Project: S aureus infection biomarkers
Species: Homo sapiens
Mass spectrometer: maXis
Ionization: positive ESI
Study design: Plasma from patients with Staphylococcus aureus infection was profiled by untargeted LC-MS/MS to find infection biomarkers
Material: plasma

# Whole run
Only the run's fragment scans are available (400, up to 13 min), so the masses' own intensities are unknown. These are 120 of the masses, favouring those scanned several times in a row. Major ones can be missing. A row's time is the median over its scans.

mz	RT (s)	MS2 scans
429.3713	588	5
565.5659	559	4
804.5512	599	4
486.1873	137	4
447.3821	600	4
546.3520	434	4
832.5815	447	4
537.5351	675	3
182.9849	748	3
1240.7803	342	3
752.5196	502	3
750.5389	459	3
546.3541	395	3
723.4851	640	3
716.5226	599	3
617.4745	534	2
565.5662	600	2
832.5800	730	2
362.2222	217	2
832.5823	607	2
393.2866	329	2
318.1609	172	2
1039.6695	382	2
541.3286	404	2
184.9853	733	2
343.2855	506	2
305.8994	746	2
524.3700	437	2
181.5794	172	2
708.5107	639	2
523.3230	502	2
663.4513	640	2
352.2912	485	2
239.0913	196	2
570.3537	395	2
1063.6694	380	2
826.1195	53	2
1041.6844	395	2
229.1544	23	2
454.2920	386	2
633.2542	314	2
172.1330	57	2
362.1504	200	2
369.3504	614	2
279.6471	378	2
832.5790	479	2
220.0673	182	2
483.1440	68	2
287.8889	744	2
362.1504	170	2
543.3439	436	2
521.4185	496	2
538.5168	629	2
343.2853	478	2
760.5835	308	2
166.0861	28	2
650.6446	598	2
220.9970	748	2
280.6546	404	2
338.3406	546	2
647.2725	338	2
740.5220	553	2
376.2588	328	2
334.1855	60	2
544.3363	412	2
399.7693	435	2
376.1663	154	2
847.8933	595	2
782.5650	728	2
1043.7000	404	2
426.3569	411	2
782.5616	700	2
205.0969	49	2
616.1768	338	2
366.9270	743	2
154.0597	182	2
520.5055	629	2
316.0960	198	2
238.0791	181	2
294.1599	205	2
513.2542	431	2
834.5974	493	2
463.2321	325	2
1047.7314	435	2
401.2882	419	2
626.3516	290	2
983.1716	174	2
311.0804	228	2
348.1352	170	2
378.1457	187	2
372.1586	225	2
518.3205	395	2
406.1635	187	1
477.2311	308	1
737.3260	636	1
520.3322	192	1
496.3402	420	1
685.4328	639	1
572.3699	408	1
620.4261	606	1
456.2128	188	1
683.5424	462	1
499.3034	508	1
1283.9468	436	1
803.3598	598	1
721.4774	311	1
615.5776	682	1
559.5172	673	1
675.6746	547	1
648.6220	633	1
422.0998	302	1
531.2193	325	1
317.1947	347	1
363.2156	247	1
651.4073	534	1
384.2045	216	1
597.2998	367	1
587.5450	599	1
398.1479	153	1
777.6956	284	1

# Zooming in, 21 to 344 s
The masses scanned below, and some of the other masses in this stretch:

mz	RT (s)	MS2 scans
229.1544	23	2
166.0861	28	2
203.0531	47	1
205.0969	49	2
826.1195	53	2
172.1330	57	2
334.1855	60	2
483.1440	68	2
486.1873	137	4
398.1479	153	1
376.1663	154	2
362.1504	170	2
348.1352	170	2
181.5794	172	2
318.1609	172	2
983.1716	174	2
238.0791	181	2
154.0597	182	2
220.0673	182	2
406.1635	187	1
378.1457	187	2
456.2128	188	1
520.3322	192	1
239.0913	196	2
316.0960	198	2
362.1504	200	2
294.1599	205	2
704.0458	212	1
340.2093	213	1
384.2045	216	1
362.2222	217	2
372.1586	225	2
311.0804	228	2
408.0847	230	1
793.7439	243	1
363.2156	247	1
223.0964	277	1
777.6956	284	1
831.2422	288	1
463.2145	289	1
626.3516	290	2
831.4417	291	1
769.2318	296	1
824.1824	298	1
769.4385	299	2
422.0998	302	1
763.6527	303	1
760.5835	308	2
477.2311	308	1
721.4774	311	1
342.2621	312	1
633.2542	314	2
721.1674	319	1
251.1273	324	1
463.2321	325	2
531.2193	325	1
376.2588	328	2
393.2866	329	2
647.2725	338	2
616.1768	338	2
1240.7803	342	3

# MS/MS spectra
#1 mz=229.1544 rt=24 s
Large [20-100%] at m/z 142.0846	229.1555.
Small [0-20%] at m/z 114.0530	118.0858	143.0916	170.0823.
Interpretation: The ion is C11H21N2O3+. This scan alone may not settle the call. Some main peaks are unassigned, so the spectrum may be mixed.

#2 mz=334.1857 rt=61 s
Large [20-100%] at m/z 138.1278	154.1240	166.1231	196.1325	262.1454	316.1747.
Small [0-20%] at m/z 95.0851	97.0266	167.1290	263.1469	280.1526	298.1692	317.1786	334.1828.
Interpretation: Ion C15H28NO7+, likely [M+H]+ of C15H27NO7; structure open.
Annotated peaks: m/z 95.0851 C7H11+ | m/z 138.1278 C9H16N+ | m/z 166.1231 C10H16NO+ | m/z 196.1325 C11H18NO2+ | m/z 280.1526 C15H22NO4+ (loss of 3 H2O) | m/z 316.1747 C15H26NO6+ (loss of H2O) | m/z 334.1828 C15H28NO7+ (precursor)

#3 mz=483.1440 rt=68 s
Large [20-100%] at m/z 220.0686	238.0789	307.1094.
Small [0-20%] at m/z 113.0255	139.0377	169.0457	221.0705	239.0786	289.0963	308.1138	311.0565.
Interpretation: [M+H]+ of C19H20F2N6O7; a weak lead is O=C(O)C1OC(OC(Cn2cncn2)(Cn2cncn2)c2ccc(F)cc2F)C(O)C(O)C1O or something close to it. Likely class: Organooxygen compounds.
Annotated peaks: m/z 239.0786 C6H12FN4O5+ | m/z 311.0565 C14H12FO7+

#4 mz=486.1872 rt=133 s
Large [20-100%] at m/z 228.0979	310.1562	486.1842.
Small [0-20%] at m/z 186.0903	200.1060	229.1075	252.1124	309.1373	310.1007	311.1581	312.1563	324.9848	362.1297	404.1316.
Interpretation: [M+H]+ of C24H27N3O8; a weak lead is Cc1nccn1CC1CCc2c(c3cccc(OC4OC(C(=O)O)C(O)C(O)C4O)c3n2C)C1=O or something close to it. Likely class: Indoles and derivatives.
Annotated peaks: m/z 186.0903 C12H12NO+ | m/z 200.1060 C13H14NO+ | m/z 228.0979 C9H14N3O4+ | m/z 229.1075 C11H17O5+ | m/z 309.1373 C22H17N2+ | m/z 404.1316 C20H22NO8+ (loss of C4H6N2) | m/z 486.1842 C24H28N3O8+ (precursor)

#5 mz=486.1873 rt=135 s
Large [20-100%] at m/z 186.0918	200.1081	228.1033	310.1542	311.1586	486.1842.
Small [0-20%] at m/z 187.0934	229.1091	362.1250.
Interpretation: [M+H]+ of C24H27N3O8; a weak lead is Cc1nccn1CC1CCc2c(c3cccc(OC4OC(C(=O)O)C(O)C(O)C4O)c3n2C)C1=O or something close to it. Likely class: Indoles and derivatives.
Annotated peaks: m/z 186.0918 C12H12NO+ | m/z 310.1542 C18H20N3O2+ | m/z 486.1842 C24H28N3O8+ (precursor)

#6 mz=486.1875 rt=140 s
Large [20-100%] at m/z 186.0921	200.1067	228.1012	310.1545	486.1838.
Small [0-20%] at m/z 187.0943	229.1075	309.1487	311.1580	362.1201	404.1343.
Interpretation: [M+H]+ of C24H27N3O8; a weak lead is Cc1nccn1CC1CCc2c(c3cccc(OC4OC(C(=O)O)C(O)C(O)C4O)c3n2C)C1=O or something close to it. Likely class: Indoles and derivatives.
Annotated peaks: m/z 186.0921 C12H12NO+ | m/z 200.1067 C13H14NO+ | m/z 228.1012 C14H14NO2+ | m/z 309.1487 C20H21O3+ | m/z 310.1545 C18H20N3O2+ | m/z 404.1343 C20H22NO8+ (loss of C4H6N2) | m/z 486.1838 C24H28N3O8+ (precursor)

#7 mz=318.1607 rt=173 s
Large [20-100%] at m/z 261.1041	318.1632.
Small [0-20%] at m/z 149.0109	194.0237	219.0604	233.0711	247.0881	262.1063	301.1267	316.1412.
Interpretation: Formula candidates: C18H25NO2P+ 0.61. The first would be C18H24NO2P as [M+H]+. Under C18H25NO2P+: fragments: 261.1041 C15H18O2P+, 247.0881 C14H16O2P+, 233.0711 C13H14O2P+.

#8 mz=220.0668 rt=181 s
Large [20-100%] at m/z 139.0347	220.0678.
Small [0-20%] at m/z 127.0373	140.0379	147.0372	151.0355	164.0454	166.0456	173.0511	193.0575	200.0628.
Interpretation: Best ion formula, uncertain: C11H8F2N3+. This ion alone may not settle the call.
Annotated peaks: m/z 139.0347 C8H5F2+ (loss of C3H3N3) | m/z 151.0355 C9H5F2+ (loss of C2H3N3) | m/z 166.0456 C9H6F2N+ (loss of C2H2N2) | m/z 173.0511 C10H6FN2+ (loss of CH2FN) | m/z 220.0678 C11H8F2N3+ (precursor)

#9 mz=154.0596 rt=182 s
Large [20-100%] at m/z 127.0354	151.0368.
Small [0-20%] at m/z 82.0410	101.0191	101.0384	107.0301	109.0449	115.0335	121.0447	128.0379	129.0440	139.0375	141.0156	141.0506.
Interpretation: Unassigned.

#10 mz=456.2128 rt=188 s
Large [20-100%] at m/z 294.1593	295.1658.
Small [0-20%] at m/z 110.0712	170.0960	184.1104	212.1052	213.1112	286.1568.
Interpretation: Losses from the precursor: C6H10O5 to 294.1593. Small ions: 170.0960 C12H12N+.

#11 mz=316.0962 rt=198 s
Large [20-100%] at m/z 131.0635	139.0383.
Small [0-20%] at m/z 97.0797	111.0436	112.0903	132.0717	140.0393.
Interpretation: Formula candidates: C12H18N3O5S+ 0.44.

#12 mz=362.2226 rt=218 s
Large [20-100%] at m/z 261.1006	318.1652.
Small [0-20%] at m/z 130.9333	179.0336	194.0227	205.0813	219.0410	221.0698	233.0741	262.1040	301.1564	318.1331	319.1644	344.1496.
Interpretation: Best ion formula, uncertain: C23H28N3O+. This scan alone may not settle the call.
Annotated peaks: m/z 221.0698 C14H9N2O+ | m/z 261.1006 C17H13N2O+

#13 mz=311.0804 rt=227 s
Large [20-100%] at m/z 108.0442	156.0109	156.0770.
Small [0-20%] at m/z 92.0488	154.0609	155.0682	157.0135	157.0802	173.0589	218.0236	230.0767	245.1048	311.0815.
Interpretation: [M+H]+ of C12H14N4O4S, probably Sulfadimethoxine, COc1cc(NS(=O)(=O)c2ccc(N)cc2)nc(OC)n1. Likely class: Benzene and substituted derivatives.
Candidates for C12H14N4O4S [M+H]+, with the chance of each: Sulfadimethoxine, COc1cc(NS(=O)(=O)c2ccc(N)cc2)nc(OC)n1: 0.78 | sulphamoprine, COc1cc(OC)nc(NS(=O)(=O)c2ccc(N)cc2)n1: 0.09 | Sulfadoxine, COc1ncnc(NS(=O)(=O)c2ccc(N)cc2)c1OC: 0.05 | something else: 0.08
Annotated peaks: m/z 92.0488 C6H6N+ | m/z 108.0442 C6H6NO+ | m/z 154.0609 C6H8N3O2+ | m/z 156.0109 C6H6NO2S+ | m/z 156.0770 C6H10N3O2+ | m/z 218.0236 C6H8N3O4S+ (loss of C6H7N) | m/z 311.0815 C12H15N4O4S+ (precursor)

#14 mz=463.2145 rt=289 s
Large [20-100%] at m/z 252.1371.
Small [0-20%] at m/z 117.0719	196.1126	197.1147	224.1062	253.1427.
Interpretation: desmethyl loperamide, CNC(=O)C(CCN1CCC(O)(c2ccc(Cl)cc2)CC1)(c1ccccc1)c1ccccc1; C28H31ClN2O2, [M+H]+. No standard was run. Likely class: Benzene and substituted derivatives.
Candidates for C28H31ClN2O2 [M+H]+, with the chance of each: desmethyl loperamide, CNC(=O)C(CCN1CCC(O)(c2ccc(Cl)cc2)CC1)(c1ccccc1)c1ccccc1: 0.99 | something else: 0.01
Annotated peaks: m/z 196.1126 C14H14N+ | m/z 252.1371 C17H18NO+

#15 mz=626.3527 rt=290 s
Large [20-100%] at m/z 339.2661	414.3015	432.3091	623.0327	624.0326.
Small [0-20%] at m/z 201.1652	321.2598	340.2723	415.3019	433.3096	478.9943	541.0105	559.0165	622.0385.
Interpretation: Ion C32H52NO11+, likely [M+H]+ of C32H51NO11; structure open. Some main peaks are unassigned, so the spectrum may be mixed.

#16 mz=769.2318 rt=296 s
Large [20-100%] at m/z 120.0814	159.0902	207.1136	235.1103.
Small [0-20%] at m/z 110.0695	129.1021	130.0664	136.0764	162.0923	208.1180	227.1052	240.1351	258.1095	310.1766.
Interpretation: Small ions: 136.0764 C8H10NO+, 129.1021 C6H13N2O+, 120.0814 C8H10N+.

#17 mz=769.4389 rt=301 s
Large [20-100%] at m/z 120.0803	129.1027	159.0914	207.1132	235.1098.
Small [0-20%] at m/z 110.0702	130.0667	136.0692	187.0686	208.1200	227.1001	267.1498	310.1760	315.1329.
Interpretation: Small ions: 159.0914 C10H11N2+, 129.1027 C6H13N2O+, 120.0803 C8H10N+.

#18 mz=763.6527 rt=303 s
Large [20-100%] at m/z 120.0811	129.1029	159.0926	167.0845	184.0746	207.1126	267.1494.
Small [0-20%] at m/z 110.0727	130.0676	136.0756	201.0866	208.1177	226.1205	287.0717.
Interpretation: Small ions: 136.0756 C8H10NO+, 129.1029 C6H13N2O+, 120.0811 C8H10N+.

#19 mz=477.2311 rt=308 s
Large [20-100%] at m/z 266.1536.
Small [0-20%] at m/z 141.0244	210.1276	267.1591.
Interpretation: Loperamide, CN(C)C(=O)C(CCN1CCC(O)(c2ccc(Cl)cc2)CC1)(c1ccccc1)c1ccccc1; C29H33ClN2O2, [M+H]+. No standard was run. Likely class: Benzene and substituted derivatives.
Candidates for C29H33ClN2O2 [M+H]+, with the chance of each: Loperamide, CN(C)C(=O)C(CCN1CCC(O)(c2ccc(Cl)cc2)CC1)(c1ccccc1)c1ccccc1: 1.00 | something else: 0.00
Annotated peaks: m/z 210.1276 C15H16N+ | m/z 266.1536 C18H20NO+

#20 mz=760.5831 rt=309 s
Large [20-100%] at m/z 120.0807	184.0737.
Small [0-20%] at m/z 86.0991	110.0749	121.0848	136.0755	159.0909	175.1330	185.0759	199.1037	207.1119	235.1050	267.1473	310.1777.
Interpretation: PC 34:1, C42H82NO8P, [M+H]+; phosphatidylcholine by its class-specific fragments.
Annotated peaks: m/z 120.0807 C8H10N+ | m/z 136.0755 C8H10NO+ | m/z 310.1777 C13H29NO5P+

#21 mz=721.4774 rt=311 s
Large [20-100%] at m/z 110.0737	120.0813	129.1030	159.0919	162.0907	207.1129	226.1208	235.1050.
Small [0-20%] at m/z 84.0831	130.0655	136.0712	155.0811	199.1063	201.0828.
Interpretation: Small ions: 159.0919 C10H11N2+, 130.0655 C9H8N+, 120.0813 C8H10N+.

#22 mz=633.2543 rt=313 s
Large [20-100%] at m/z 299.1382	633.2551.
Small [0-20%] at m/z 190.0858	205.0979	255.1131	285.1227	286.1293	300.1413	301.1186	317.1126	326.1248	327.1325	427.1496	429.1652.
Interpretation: Best ion formula, uncertain: C33H37N4O9+.
Annotated peaks: m/z 190.0858 C11H12NO2+ | m/z 205.0979 C11H13N2O2+ | m/z 255.1131 C15H15N2O2+ | m/z 285.1227 C16H17N2O3+ | m/z 286.1293 C13H20NO6+ | m/z 299.1382 C17H19N2O3+ | m/z 301.1186 C16H17N2O4+ | m/z 317.1126 C16H17N2O5+ | m/z 326.1248 C15H20NO7+ | m/z 327.1325 C18H19N2O4+ | m/z 427.1496 C22H23N2O7+ | m/z 429.1652 C22H25N2O7+ | m/z 633.2551 C33H37N4O9+ (precursor)

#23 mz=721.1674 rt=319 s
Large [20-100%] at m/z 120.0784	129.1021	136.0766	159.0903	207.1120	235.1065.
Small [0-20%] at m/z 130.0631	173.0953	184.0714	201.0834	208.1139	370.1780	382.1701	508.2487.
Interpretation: No confident match or formula.

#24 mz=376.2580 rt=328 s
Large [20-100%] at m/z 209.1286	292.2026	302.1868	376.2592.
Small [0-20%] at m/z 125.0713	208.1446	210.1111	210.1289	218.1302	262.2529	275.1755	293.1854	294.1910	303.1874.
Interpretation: Tentatively CC(C)(C)C(=O)Nc1cc(NC(=O)C(C)(C)C)cc(NC(=O)C(C)(C)C)c1 (C21H33N3O3, [M+H]+). Likely class: Benzene and substituted derivatives.
Candidates for C21H33N3O3 [M+H]+, with the chance of each: CC(C)(C)C(=O)Nc1cc(NC(=O)C(C)(C)C)cc(NC(=O)C(C)(C)C)c1: 0.70 | something else: 0.30
Annotated peaks: m/z 125.0713 C6H9N2O+ | m/z 208.1446 C11H18N3O+ | m/z 209.1286 C11H17N2O2+ | m/z 210.1111 C11H16NO3+ | m/z 218.1302 C14H18O2+• | m/z 262.2529 C18H32N+ | m/z 275.1755 C16H23N2O2+ | m/z 292.2026 C16H26N3O2+ (loss of C5H8O) | m/z 293.1854 C16H25N2O3+ (loss of C5H9N) | m/z 302.1868 C17H24N3O2+ (loss of C4H10O) | m/z 376.2592 C21H34N3O3+ (precursor)

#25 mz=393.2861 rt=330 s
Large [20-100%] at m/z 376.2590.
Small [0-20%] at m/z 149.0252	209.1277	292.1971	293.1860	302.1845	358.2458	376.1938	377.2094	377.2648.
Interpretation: Appears at about the same time as scan 24, and together they fit one molecule, C21H33N3O3, as [M+H]+ there and [M+NH4]+ here. Tentatively CC(C)(C)C(=O)Nc1cc(NC(=O)C(C)(C)C)cc(NC(=O)C(C)(C)C)c1 (C21H33N3O3, [M+NH4]+). Likely class: Benzene and substituted derivatives.
Candidates for C21H33N3O3 [M+NH4]+, with the chance of each: CC(C)(C)C(=O)Nc1cc(NC(=O)C(C)(C)C)cc(NC(=O)C(C)(C)C)c1: 0.66 | N-[3,5-bis(2-methylbutanoylamino)phenyl]-2-methylbutanamide, CCC(C)C(=O)Nc1cc(NC(=O)C(C)CC)cc(NC(=O)C(C)CC)c1: 0.05 | something else: 0.29
Annotated peaks: m/z 209.1277 C11H17N2O2+ | m/z 293.1860 C16H25N2O3+ | m/z 376.2590 C21H34N3O3+ (loss of NH3)

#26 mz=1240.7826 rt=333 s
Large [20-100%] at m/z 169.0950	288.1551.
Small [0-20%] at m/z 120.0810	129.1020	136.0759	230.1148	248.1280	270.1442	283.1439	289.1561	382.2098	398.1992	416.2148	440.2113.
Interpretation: Small ions: 136.0759 C8H10NO+, 120.0810 C8H10N+.

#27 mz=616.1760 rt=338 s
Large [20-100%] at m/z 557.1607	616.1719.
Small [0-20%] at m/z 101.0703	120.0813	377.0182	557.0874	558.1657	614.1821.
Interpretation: Small ions: 120.0813 C8H10N+, 101.0703 C4H9N2O+.

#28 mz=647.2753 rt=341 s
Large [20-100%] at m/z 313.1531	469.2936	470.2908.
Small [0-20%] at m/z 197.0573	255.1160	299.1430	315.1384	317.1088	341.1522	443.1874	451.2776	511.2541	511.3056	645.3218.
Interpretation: No confident match or formula.

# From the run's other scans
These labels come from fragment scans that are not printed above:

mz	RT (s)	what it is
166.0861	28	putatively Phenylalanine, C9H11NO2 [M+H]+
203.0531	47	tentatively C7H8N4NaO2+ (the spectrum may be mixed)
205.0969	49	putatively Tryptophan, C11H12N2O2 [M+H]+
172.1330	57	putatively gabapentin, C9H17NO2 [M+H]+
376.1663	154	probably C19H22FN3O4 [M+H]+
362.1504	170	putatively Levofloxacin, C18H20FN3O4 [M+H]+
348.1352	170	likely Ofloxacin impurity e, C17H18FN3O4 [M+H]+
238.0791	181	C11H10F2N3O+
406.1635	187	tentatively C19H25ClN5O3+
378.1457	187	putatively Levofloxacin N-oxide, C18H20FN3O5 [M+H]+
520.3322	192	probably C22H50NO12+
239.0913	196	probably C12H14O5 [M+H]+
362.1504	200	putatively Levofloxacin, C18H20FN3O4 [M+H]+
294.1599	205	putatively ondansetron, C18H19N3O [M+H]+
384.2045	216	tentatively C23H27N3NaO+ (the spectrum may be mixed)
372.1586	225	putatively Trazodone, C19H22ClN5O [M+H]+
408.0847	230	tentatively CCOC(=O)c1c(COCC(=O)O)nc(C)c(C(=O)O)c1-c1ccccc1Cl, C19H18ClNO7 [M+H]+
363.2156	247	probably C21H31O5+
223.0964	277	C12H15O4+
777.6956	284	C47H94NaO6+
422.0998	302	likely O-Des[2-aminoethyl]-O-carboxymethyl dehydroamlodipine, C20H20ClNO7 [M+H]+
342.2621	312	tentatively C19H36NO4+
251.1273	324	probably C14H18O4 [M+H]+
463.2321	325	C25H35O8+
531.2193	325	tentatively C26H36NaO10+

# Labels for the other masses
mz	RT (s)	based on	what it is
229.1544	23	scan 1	probably C11H21N2O3+ (the spectrum may be mixed)
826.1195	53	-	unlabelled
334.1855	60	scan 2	probably C15H27NO7 [M+H]+
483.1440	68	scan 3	tentatively O=C(O)C1OC(OC(Cn2cncn2)(Cn2cncn2)c2ccc(F)cc2F)C(O)C(O)C1O or an isomer, C19H20F2N6O7 [M+H]+
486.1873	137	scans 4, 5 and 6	tentatively Cc1nccn1CC1CCc2c(c3cccc(OC4OC(C(=O)O)C(O)C(O)C4O)c3n2C)C1=O or an isomer, C24H27N3O8 [M+H]+
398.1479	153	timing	probably [M+Na]+ of the molecule that gives 376.1663 (C19H22FN3O4)
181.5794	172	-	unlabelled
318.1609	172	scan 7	unlabelled
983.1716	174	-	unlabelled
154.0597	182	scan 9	unlabelled
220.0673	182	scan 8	tentatively C11H8F2N3+
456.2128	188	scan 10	unlabelled
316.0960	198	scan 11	unlabelled
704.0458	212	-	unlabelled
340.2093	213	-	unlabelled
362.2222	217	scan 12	tentatively C23H28N3O+
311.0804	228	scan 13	likely Sulfadimethoxine, C12H14N4O4S [M+H]+, often an added standard
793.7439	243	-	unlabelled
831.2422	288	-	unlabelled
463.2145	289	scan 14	desmethyl loperamide, C28H31ClN2O2 [M+H]+
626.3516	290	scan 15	probably C32H51NO11 [M+H]+ (the spectrum may be mixed)
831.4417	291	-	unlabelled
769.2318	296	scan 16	unlabelled
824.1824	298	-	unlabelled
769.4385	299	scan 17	unlabelled
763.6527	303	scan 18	unlabelled
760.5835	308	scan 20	PC 34:1, C42H82NO8P [M+H]+
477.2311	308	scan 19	Loperamide, C29H33ClN2O2 [M+H]+
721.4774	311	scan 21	unlabelled
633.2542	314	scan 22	tentatively C33H37N4O9+
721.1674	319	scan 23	unlabelled
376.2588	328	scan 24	tentatively CC(C)(C)C(=O)Nc1cc(NC(=O)C(C)(C)C)cc(NC(=O)C(C)(C)C)c1, C21H33N3O3 [M+H]+, usually a lab contaminant
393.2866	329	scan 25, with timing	probably [M+NH4]+ of the molecule that gives 376.2588 (C21H33N3O3), usually a lab contaminant
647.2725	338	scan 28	unlabelled
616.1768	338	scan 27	unlabelled
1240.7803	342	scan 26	unlabelled

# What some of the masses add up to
- At 154 s, 2 masses probably come from one molecule, C19H22FN3O4: 376.1663 [M+H]+ and 398.1479 [M+Na]+.
- At 328 s, 2 masses probably come from one molecule, tentatively CC(C)(C)C(=O)Nc1cc(NC(=O)C(C)(C)C)cc(NC(=O)C(C)(C)C)c1 (C21H33N3O3), usually a lab contaminant: 376.2588 [M+H]+ and 393.2866 [M+NH4]+.